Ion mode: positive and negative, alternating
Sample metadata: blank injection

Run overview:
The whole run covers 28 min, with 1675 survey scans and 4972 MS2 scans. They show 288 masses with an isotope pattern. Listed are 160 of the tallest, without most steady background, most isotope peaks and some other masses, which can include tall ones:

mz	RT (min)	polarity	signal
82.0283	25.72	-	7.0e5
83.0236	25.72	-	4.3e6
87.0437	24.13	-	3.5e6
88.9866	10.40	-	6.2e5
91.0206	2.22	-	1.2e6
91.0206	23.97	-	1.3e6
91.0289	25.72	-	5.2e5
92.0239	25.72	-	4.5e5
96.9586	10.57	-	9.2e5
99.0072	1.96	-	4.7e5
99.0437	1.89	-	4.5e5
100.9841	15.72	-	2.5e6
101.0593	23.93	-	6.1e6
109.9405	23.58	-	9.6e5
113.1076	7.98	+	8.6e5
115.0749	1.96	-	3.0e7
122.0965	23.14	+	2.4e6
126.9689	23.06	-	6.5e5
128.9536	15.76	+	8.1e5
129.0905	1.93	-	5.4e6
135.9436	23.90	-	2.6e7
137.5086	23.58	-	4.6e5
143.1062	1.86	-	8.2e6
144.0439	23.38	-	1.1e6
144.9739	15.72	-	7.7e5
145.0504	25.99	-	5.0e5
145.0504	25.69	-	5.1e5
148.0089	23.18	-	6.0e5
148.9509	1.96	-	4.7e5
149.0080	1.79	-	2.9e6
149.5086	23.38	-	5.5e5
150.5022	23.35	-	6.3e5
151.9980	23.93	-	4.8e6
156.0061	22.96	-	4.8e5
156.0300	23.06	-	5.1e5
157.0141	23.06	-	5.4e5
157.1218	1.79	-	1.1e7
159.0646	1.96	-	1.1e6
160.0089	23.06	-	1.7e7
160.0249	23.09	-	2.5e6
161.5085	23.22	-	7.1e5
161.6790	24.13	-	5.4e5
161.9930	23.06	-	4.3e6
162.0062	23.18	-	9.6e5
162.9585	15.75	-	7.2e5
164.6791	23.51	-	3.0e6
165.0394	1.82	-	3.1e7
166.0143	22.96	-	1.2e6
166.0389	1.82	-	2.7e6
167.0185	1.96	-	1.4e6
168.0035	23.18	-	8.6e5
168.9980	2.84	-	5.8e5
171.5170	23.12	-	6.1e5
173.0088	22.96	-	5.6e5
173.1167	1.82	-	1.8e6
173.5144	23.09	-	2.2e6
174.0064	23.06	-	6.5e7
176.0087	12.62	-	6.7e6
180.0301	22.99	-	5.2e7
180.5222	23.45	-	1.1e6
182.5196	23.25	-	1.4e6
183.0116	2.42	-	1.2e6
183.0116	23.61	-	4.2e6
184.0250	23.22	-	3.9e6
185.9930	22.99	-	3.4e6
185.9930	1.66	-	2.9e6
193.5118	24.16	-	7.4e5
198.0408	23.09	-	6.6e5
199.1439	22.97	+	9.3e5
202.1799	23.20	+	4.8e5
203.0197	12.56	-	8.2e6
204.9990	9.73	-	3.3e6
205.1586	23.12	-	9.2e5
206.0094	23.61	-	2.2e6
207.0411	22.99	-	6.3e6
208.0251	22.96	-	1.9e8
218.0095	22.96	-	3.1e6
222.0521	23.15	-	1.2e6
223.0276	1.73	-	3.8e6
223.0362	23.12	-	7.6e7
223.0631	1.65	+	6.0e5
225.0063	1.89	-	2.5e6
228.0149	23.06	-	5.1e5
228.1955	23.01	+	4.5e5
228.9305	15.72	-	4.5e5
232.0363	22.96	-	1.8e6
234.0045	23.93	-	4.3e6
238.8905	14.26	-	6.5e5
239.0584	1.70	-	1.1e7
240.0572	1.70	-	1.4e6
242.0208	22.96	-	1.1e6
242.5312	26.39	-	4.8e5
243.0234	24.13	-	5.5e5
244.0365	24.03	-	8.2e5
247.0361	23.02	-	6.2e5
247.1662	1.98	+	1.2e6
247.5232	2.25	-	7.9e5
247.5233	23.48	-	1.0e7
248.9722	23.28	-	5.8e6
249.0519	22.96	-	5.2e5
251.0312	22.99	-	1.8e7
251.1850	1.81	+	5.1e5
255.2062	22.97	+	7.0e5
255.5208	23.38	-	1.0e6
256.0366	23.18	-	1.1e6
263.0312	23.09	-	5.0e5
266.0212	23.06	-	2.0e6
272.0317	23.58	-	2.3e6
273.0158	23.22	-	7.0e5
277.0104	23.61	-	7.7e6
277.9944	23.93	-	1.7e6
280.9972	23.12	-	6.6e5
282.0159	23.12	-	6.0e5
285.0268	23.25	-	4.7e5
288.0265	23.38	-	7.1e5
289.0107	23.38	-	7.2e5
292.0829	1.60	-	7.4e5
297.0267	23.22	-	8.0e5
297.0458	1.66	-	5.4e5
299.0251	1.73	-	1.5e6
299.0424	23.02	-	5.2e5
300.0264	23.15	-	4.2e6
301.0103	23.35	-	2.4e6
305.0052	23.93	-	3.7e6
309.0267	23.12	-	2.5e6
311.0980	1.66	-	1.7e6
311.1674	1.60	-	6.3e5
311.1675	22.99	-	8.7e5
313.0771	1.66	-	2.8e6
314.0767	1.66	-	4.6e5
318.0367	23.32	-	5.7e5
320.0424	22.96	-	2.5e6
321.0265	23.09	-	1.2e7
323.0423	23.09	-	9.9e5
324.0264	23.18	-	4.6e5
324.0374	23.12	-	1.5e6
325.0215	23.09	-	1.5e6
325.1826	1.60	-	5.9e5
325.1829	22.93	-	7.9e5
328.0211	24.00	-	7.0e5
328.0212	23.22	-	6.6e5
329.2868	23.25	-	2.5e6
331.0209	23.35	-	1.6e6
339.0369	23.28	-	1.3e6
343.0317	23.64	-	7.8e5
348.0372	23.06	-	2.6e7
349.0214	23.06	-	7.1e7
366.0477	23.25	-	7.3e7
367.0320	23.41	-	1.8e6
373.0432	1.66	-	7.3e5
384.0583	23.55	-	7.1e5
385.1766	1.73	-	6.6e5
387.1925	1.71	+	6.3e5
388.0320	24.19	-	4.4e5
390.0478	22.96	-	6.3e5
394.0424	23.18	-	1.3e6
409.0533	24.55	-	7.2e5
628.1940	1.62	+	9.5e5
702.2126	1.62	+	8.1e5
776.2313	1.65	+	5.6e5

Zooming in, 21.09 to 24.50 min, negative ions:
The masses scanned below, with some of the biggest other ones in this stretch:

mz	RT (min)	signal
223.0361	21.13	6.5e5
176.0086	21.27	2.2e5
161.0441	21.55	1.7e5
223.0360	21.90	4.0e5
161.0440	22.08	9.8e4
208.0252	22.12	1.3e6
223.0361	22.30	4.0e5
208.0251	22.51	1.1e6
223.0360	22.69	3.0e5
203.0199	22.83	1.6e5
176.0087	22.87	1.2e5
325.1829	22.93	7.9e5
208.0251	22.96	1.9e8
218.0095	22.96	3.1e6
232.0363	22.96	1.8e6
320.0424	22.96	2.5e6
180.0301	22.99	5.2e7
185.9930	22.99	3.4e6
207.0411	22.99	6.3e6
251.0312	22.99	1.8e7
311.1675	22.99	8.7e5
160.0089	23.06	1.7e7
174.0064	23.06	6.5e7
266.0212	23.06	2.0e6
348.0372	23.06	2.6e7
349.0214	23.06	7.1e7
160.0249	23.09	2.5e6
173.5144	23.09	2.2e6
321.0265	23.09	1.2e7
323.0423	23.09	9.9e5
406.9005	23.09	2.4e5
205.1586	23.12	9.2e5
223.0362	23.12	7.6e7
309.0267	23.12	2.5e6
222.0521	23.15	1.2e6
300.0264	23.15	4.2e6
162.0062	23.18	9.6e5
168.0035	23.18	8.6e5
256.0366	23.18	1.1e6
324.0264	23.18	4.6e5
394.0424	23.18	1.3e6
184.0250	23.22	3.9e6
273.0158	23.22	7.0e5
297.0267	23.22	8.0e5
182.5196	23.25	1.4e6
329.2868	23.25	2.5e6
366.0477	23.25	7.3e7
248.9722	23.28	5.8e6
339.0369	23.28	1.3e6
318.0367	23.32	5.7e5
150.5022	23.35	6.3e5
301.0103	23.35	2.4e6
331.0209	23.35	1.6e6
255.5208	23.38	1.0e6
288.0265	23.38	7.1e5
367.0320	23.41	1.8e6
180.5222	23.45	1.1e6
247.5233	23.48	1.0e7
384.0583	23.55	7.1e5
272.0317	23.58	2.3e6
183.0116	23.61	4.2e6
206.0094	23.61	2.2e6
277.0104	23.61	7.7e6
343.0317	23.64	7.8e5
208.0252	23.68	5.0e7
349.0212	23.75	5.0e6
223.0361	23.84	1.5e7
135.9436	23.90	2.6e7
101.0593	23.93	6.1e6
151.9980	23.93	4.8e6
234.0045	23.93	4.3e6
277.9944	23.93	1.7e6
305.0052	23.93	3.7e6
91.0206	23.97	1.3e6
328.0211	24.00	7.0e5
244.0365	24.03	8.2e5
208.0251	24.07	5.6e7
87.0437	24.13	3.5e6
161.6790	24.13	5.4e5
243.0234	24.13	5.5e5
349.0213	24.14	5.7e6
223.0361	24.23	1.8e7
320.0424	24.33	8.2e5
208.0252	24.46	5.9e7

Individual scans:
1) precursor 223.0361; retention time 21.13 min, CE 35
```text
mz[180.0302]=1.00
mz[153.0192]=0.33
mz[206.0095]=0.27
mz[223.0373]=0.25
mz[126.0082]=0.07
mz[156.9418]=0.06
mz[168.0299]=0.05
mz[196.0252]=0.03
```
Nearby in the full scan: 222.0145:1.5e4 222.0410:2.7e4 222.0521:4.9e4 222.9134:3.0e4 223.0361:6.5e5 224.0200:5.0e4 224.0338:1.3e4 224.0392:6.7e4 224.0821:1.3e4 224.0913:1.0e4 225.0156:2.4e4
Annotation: Precursor loses NH3 to 206.0095, HNCO to 180.0302. Ranked ion formulas (unconfirmed): C9H7N2O5- 0.87. If right, neutral C9H8N2O5, [M-H]-. Under C9H7N2O5-: fragment formulas: 180.0302 C8H6NO4-, 153.0192 C7H5O4-.

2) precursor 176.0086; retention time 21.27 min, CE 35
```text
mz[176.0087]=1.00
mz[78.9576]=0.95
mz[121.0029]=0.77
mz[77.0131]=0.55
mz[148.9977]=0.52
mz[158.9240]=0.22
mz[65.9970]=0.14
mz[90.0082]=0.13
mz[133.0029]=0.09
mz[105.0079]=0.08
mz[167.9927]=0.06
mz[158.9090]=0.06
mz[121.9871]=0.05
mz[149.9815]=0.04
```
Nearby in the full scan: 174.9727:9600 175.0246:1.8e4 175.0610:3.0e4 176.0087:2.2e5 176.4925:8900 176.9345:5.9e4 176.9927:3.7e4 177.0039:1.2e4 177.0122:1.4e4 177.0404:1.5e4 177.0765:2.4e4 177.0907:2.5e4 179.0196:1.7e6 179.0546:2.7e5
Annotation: Precursor loses HCN to 148.9977, C3H2O3 to 90.0082.

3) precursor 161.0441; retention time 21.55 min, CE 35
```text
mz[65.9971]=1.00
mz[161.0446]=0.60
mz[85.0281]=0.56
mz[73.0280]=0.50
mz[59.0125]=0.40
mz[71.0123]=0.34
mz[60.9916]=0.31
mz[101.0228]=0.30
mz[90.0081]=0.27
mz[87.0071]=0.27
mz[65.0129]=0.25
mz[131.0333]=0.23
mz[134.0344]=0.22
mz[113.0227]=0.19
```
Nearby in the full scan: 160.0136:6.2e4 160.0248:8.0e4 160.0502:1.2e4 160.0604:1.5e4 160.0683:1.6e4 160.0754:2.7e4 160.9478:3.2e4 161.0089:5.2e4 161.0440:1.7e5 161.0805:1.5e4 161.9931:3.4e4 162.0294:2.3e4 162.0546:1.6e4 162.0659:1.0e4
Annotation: Precursor loses HCN to 134.0344, CH2O to 131.0333, C2H4O2 to 101.0228.

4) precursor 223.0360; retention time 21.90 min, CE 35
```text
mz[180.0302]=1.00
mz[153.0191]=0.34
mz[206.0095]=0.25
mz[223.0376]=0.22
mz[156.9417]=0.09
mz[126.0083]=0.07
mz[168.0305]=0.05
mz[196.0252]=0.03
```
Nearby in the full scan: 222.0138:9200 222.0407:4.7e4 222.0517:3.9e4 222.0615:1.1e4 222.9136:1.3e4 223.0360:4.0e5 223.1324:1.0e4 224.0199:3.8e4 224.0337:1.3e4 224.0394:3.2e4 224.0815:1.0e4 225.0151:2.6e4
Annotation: Best formula C9H8N2O5 as [M-H]-; not identified further.
Fragment ions: 153.0191 C7H5O4-; 168.0305 C7H6NO4-; 180.0302 C8H6NO4-; 223.0376 C9H7N2O5- (precursor)

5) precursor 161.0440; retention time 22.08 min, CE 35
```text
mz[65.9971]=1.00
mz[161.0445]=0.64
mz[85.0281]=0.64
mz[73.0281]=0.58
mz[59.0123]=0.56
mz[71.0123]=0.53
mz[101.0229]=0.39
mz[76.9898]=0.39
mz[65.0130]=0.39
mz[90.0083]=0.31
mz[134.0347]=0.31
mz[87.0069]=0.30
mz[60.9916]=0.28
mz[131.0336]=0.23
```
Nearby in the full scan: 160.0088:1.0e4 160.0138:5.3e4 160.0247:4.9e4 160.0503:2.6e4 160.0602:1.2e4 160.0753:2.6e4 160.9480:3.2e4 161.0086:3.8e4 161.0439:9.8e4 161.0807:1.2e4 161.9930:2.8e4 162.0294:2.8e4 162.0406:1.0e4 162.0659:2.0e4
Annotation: Precursor loses C2H4O2 to 101.0229. The spectrum may be mixed.

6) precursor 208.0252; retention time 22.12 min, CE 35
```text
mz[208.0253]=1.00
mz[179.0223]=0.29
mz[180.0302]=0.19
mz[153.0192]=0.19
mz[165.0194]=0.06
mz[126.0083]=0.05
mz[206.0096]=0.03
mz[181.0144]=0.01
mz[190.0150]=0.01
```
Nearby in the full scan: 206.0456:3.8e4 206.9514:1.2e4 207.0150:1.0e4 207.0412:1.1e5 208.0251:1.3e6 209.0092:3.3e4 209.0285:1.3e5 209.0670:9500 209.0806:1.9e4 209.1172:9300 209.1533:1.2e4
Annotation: Formula only (level 4): C9H7NO5, [M-H]-.
Fragment ions: 153.0192 C7H5O4-; 165.0194 C8H5O4-; 179.0223 C8H5NO4-•; 180.0302 C8H6NO4-; 208.0253 C9H6NO5- (precursor)

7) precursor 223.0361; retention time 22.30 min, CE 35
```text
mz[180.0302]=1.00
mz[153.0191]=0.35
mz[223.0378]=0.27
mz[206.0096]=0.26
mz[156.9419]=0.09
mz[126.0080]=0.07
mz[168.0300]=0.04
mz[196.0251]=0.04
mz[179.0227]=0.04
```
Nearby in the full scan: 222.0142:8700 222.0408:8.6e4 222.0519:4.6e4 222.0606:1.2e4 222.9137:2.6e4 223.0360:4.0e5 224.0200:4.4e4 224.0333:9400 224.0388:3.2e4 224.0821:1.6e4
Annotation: Best formula C9H8N2O5 as [M-H]-; not identified further.
Fragment ions: 153.0191 C7H5O4-; 168.0300 C7H6NO4-; 180.0302 C8H6NO4-; 223.0378 C9H7N2O5- (precursor)

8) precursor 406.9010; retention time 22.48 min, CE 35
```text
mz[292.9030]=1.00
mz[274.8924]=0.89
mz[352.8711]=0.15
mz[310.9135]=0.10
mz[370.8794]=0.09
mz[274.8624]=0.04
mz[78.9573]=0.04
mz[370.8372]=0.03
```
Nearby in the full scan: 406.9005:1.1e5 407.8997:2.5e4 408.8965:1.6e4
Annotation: Reads as inorganic or metal-containing ion.

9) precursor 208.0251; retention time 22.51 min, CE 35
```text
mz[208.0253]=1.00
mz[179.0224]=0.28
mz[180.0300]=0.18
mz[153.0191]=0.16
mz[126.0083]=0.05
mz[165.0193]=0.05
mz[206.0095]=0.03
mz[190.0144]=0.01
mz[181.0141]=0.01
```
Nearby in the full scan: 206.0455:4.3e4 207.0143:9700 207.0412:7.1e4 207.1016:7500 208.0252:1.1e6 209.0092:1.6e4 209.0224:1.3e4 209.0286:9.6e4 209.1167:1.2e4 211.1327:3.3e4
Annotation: Formula only (level 4): C9H7NO5, [M-H]-.
Fragment ions: 153.0191 C7H5O4-; 165.0193 C8H5O4-; 179.0224 C8H5NO4-•; 180.0300 C8H6NO4-; 181.0141 C8H5O5-; 208.0253 C9H6NO5- (precursor)

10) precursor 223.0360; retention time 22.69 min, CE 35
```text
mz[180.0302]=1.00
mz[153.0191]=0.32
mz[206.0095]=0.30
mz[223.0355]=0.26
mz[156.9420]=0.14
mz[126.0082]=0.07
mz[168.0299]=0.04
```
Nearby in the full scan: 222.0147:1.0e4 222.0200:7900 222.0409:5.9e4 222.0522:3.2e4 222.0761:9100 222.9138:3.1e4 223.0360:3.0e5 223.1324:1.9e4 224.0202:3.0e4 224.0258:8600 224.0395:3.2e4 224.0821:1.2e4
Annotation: Precursor loses NH3 to 206.0095, HNCO to 180.0302. Ranked ion formulas (unconfirmed): C9H7N2O5- 0.79. If right, neutral C9H8N2O5, [M-H]-. Under C9H7N2O5-: fragments: 180.0302 C8H6NO4-, 153.0191 C7H5O4-.

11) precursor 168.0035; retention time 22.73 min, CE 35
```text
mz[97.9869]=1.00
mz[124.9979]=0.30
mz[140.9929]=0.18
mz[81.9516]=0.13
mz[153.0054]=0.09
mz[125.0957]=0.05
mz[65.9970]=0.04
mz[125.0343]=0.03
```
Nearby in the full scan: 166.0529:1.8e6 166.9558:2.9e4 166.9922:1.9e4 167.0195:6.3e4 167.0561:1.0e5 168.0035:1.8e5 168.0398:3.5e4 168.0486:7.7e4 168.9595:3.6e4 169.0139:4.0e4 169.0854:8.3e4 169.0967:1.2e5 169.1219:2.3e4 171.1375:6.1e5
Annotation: Precursor loses HCN to 140.9929, HNCO to 124.9979.

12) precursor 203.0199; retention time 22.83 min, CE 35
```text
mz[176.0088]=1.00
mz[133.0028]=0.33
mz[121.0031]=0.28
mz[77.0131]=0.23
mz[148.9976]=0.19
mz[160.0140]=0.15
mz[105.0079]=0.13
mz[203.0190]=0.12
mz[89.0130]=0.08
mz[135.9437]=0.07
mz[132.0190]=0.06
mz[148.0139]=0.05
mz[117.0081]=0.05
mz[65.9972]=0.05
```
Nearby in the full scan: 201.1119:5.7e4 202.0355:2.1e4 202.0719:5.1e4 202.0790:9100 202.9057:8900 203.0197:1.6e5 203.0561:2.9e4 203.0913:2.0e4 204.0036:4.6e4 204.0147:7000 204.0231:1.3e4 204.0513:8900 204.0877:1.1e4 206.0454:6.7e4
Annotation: Precursor loses HCN to 176.0088, HNCO to 160.0140.

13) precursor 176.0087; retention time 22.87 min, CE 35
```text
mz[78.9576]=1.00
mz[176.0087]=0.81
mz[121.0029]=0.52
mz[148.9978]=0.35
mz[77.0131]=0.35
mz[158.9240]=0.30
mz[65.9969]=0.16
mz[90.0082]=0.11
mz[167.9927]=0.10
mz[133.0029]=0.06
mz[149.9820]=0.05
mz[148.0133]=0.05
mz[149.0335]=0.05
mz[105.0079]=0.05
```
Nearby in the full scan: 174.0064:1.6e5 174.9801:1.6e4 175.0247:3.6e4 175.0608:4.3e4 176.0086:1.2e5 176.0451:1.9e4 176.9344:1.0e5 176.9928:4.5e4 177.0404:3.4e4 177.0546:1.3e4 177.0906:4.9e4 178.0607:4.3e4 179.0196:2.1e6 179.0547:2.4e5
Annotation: Precursor loses HCN to 148.9978, C3H2O3 to 90.0082.

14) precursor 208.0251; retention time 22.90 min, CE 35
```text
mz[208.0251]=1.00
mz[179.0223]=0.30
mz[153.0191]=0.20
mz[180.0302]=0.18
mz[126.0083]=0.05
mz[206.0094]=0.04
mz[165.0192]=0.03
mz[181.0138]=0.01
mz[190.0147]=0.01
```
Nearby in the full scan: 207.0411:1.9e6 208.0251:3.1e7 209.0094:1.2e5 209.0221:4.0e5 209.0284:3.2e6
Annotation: Ion C9H6NO5-; neutral C9H7NO5, RDBE 7; structure open.
Fragment ions: 153.0191 C7H5O4-; 165.0192 C8H5O4-; 179.0223 C8H5NO4-•; 180.0302 C8H6NO4-; 208.0251 C9H6NO5- (precursor)

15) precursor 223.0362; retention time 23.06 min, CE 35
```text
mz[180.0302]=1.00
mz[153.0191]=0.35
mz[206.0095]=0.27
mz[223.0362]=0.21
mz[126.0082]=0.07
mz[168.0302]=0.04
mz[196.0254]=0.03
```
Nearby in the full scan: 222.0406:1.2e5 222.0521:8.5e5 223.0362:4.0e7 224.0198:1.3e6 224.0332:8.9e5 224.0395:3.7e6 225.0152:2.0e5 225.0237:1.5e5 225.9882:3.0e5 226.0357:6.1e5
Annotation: Precursor ion composition C9H7N2O5-; no structure assigned.
Fragment ions: 153.0191 C7H5O4-; 168.0302 C7H6NO4-; 180.0302 C8H6NO4-; 223.0362 C9H7N2O5- (precursor)

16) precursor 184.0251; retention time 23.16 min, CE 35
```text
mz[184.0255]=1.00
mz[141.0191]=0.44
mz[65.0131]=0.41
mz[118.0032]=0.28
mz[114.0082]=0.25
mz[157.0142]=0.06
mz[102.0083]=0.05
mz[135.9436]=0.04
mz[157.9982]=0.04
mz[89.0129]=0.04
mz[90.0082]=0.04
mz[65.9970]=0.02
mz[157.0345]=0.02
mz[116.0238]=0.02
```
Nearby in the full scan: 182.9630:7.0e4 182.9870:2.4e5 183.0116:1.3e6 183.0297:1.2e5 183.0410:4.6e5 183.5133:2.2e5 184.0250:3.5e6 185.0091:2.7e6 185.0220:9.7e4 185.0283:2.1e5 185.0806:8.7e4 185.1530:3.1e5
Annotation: Precursor loses HCN to 157.0142, HNCO to 141.0191.

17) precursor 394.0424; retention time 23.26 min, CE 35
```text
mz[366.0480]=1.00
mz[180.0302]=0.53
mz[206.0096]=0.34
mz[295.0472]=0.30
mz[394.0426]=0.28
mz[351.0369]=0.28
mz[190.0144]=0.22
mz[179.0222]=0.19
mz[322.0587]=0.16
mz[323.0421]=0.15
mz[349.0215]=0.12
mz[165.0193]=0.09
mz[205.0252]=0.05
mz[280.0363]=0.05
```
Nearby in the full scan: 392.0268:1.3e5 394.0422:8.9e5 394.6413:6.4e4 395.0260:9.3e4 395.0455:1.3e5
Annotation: Precursor loses CO to 366.0480, HNCO to 351.0369, CH3NO to 349.0215.

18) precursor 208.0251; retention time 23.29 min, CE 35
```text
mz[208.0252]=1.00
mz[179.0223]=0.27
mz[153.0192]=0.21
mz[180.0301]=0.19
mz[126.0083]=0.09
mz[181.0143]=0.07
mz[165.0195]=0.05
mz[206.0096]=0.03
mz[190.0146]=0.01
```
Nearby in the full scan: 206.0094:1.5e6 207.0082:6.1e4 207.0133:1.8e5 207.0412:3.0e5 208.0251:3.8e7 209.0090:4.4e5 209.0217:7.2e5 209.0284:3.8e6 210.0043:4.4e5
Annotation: Level 4: C9H7NO5 | [M-H]-.
Fragment ions: 153.0192 C7H5O4-; 165.0195 C8H5O4-; 179.0223 C8H5NO4-•; 180.0301 C8H6NO4-; 181.0143 C8H5O5-; 208.0252 C9H6NO5- (precursor)

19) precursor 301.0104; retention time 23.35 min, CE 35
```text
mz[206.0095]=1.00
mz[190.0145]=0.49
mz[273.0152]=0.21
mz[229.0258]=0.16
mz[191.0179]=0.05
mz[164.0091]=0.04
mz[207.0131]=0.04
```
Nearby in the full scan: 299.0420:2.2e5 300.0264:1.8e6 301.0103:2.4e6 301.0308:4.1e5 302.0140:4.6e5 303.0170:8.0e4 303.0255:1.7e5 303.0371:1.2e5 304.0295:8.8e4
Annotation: Precursor loses CO to 273.0152.

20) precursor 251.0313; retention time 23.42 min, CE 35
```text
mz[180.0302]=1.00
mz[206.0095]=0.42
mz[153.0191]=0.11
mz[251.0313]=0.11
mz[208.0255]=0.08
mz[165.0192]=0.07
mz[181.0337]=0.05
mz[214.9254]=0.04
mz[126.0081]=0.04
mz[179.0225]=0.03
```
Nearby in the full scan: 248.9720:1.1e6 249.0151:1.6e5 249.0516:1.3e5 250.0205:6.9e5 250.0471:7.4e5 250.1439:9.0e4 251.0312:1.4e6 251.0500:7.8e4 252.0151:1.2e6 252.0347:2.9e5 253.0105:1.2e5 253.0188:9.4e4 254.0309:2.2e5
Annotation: Precursor ion composition C10H7N2O6-; no structure assigned.
Fragment ions: 153.0191 C7H5O4-; 165.0192 C8H5O4-; 180.0302 C8H6NO4-; 208.0255 C9H6NO5-; 251.0313 C10H7N2O6- (precursor)

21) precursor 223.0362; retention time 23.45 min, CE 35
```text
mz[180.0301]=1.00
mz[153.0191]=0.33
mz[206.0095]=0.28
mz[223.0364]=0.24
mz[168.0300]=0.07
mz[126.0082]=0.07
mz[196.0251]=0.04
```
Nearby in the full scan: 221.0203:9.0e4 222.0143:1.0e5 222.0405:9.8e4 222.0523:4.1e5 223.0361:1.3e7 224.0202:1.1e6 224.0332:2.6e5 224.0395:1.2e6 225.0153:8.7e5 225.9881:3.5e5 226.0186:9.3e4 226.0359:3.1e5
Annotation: Formula C9H8N2O5 ([M-H]-), rings plus double bonds: 7. No structure assigned.
Fragment ions: 153.0191 C7H5O4-; 168.0300 C7H6NO4-; 180.0301 C8H6NO4-; 196.0251 C8H6NO5-; 223.0364 C9H7N2O5- (precursor)

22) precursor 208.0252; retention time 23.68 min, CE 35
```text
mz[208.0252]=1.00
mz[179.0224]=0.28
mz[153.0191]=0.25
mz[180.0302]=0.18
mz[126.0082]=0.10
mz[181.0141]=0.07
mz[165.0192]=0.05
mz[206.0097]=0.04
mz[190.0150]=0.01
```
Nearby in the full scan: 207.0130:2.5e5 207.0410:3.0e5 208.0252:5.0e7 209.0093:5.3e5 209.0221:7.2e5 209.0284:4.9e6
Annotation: Formula C9H7NO5 ([M-H]-), rings plus double bonds: 7. No structure assigned.
Fragment ions: 153.0191 C7H5O4-; 165.0192 C8H5O4-; 179.0224 C8H5NO4-•; 180.0302 C8H6NO4-; 181.0141 C8H5O5-; 208.0252 C9H6NO5- (precursor)

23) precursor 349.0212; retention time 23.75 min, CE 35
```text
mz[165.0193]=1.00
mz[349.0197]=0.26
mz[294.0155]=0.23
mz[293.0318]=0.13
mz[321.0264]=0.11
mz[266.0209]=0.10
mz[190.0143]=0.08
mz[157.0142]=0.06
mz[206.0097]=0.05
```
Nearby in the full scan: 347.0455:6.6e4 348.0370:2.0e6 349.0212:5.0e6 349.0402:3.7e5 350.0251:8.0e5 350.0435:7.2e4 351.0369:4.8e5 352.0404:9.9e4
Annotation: Precursor loses CO to 321.0264. Ranked ion formulas (unconfirmed): C9H10N4O9P- 0.09.

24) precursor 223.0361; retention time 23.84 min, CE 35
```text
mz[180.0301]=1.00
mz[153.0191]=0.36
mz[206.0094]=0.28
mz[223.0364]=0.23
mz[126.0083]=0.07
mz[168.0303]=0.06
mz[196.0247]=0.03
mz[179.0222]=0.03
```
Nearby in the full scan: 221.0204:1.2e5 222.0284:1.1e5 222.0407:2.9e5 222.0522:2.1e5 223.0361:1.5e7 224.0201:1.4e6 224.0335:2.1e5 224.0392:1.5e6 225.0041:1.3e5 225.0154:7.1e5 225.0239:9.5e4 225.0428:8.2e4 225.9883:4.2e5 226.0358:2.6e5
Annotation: Formula C9H8N2O5 ([M-H]-), rings plus double bonds: 7. No structure assigned.
Fragment ions: 153.0191 C7H5O4-; 168.0303 C7H6NO4-; 180.0301 C8H6NO4-; 223.0364 C9H7N2O5- (precursor)

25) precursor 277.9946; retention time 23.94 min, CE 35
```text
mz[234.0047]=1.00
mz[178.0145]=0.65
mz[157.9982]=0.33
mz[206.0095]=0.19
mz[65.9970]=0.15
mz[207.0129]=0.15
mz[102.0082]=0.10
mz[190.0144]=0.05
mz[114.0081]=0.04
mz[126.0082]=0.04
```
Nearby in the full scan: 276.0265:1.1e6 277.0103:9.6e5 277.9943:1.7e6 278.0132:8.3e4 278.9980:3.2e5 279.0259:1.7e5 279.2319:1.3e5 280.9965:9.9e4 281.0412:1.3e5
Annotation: Precursor loses CO2 to 234.0047.

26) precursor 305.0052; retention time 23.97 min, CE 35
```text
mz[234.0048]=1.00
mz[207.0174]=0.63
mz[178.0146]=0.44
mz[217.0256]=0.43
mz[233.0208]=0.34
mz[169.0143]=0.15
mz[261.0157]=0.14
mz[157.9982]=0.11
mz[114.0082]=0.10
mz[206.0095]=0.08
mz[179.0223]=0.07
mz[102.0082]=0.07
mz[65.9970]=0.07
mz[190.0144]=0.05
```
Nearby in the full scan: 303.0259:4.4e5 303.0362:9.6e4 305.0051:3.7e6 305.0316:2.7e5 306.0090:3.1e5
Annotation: Precursor loses CO2 to 261.0157.

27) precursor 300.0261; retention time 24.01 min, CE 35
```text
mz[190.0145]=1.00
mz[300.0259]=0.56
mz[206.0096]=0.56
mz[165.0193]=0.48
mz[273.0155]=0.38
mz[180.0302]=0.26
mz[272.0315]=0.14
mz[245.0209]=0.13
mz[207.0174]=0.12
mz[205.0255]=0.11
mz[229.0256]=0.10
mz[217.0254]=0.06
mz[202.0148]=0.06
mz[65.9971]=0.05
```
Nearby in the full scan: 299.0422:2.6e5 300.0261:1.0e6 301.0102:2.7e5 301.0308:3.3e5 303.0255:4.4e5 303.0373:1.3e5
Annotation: Precursor loses HCN to 273.0155, CO to 272.0315.

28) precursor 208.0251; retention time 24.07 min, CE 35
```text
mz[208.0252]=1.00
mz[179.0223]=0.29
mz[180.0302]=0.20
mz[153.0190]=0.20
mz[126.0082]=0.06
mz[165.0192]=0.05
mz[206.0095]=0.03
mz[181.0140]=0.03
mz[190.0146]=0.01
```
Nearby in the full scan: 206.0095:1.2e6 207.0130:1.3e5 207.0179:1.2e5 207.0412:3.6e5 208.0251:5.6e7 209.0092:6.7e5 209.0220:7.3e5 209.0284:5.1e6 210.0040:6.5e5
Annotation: Precursor loses CO to 180.0302, HNCO to 165.0192.

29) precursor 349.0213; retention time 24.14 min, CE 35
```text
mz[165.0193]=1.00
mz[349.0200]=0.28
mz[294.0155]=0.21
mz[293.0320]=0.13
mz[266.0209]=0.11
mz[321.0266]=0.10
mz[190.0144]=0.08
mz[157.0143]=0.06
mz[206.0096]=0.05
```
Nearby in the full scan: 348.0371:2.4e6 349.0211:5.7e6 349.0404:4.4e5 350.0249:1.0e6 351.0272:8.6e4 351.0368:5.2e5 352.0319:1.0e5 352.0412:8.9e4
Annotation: Ranked ion formulas (unconfirmed): C9H10N4O9P- 0.08.

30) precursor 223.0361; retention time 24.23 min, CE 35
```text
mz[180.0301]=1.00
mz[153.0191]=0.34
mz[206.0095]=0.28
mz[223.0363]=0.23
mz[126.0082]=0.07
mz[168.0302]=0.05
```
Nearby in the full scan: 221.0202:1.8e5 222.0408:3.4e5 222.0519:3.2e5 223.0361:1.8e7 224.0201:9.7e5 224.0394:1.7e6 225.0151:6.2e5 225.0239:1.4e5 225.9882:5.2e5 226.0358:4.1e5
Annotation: Formula C9H8N2O5 ([M-H]-), rings plus double bonds: 7. No structure assigned.
Fragment ions: 153.0191 C7H5O4-; 168.0302 C7H6NO4-; 180.0301 C8H6NO4-; 223.0363 C9H7N2O5- (precursor)

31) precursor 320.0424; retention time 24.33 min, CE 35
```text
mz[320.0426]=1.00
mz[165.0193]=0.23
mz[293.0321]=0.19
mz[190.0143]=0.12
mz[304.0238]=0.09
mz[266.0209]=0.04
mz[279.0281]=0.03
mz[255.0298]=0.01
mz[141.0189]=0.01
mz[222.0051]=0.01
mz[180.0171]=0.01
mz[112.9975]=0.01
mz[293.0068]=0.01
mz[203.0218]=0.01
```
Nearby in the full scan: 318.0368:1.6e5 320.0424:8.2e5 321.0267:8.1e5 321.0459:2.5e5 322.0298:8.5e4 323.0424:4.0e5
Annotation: Precursor loses HCN to 293.0321.

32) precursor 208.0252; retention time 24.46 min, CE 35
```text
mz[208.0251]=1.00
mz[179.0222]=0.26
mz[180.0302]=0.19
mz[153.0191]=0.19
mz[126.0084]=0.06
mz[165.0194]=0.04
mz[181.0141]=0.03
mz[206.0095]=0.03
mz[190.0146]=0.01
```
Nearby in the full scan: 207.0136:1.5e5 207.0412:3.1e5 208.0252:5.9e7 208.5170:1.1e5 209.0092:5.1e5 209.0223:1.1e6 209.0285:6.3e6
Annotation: Formula only (level 4): C9H7NO5, [M-H]-.
Fragment ions: 153.0191 C7H5O4-; 165.0194 C8H5O4-; 179.0222 C8H5NO4-•; 180.0302 C8H6NO4-; 181.0141 C8H5O5-; 208.0251 C9H6NO5- (precursor)

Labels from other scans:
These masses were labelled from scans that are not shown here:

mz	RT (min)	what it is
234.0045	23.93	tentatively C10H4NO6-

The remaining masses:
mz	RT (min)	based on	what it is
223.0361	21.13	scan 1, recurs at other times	unassigned (perhaps background, or a peak's tail)
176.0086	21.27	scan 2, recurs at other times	unassigned (perhaps background, or a peak's tail)
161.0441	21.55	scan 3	unassigned
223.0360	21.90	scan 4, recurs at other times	probably C9H8N2O5 [M-H]- (perhaps background, or a peak's tail)
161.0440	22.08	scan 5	unassigned
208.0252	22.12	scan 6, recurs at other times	probably C9H7NO5 [M-H]- (perhaps background, or a peak's tail)
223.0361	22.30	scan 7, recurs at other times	probably C9H8N2O5 [M-H]- (perhaps background, or a peak's tail)
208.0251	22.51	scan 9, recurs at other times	probably C9H7NO5 [M-H]- (perhaps background, or a peak's tail)
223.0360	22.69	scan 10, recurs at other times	unassigned (perhaps background, or a peak's tail)
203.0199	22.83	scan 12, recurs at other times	unassigned (perhaps background, or a peak's tail)
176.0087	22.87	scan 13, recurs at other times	unassigned (perhaps background, or a peak's tail)
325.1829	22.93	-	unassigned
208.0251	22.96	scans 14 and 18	probably C9H7NO5 [M-H]-
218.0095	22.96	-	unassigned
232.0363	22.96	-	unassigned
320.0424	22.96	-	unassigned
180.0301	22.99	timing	probably an in-source fragment of the molecule that gives 208.0251 (C9H7NO5)
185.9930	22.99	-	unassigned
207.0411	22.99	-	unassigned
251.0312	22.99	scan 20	C10H7N2O6-
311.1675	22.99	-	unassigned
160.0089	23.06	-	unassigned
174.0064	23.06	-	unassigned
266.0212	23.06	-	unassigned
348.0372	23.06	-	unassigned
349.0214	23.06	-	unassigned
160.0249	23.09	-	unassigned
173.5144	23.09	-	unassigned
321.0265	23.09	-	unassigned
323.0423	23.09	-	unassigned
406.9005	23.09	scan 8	probably an inorganic or metal-containing ion
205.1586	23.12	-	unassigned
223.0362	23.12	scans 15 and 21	probably C9H8N2O5 [M-H]-
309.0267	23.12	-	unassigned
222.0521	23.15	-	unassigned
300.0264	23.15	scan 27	unassigned
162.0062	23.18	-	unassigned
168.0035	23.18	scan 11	unassigned
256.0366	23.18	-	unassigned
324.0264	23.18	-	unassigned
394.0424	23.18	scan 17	unassigned
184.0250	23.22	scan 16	unassigned
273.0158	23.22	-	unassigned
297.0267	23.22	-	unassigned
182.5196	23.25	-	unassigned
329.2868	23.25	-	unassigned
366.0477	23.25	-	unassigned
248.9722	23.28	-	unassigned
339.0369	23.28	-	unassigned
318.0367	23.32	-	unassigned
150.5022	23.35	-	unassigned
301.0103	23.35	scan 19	unassigned
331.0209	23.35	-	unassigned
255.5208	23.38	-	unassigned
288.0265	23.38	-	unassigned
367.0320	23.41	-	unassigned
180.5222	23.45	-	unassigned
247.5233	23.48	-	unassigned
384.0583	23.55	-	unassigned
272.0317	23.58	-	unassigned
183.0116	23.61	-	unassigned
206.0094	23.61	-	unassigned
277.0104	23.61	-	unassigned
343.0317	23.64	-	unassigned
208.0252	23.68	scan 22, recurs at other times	probably C9H7NO5 [M-H]- (perhaps background, or a peak's tail)
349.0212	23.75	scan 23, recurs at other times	unassigned (perhaps background, or a peak's tail)
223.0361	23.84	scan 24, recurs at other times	probably C9H8N2O5 [M-H]- (perhaps background, or a peak's tail)
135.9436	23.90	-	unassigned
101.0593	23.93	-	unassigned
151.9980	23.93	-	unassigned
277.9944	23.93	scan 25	unassigned
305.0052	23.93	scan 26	unassigned
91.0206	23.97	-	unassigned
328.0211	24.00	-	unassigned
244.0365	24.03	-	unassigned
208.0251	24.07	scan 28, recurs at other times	unassigned (perhaps background, or a peak's tail)
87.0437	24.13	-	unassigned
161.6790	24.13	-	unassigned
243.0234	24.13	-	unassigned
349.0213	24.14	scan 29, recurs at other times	unassigned (perhaps background, or a peak's tail)
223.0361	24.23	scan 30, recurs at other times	probably C9H8N2O5 [M-H]- (perhaps background, or a peak's tail)
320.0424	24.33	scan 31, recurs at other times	unassigned (perhaps background, or a peak's tail)
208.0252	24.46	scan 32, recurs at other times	probably C9H7NO5 [M-H]- (perhaps background, or a peak's tail)

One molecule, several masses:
- At 22.96 min, 2 masses probably come from one molecule, C9H7NO5: 208.0251 [M-H]- and 180.0301 fragment.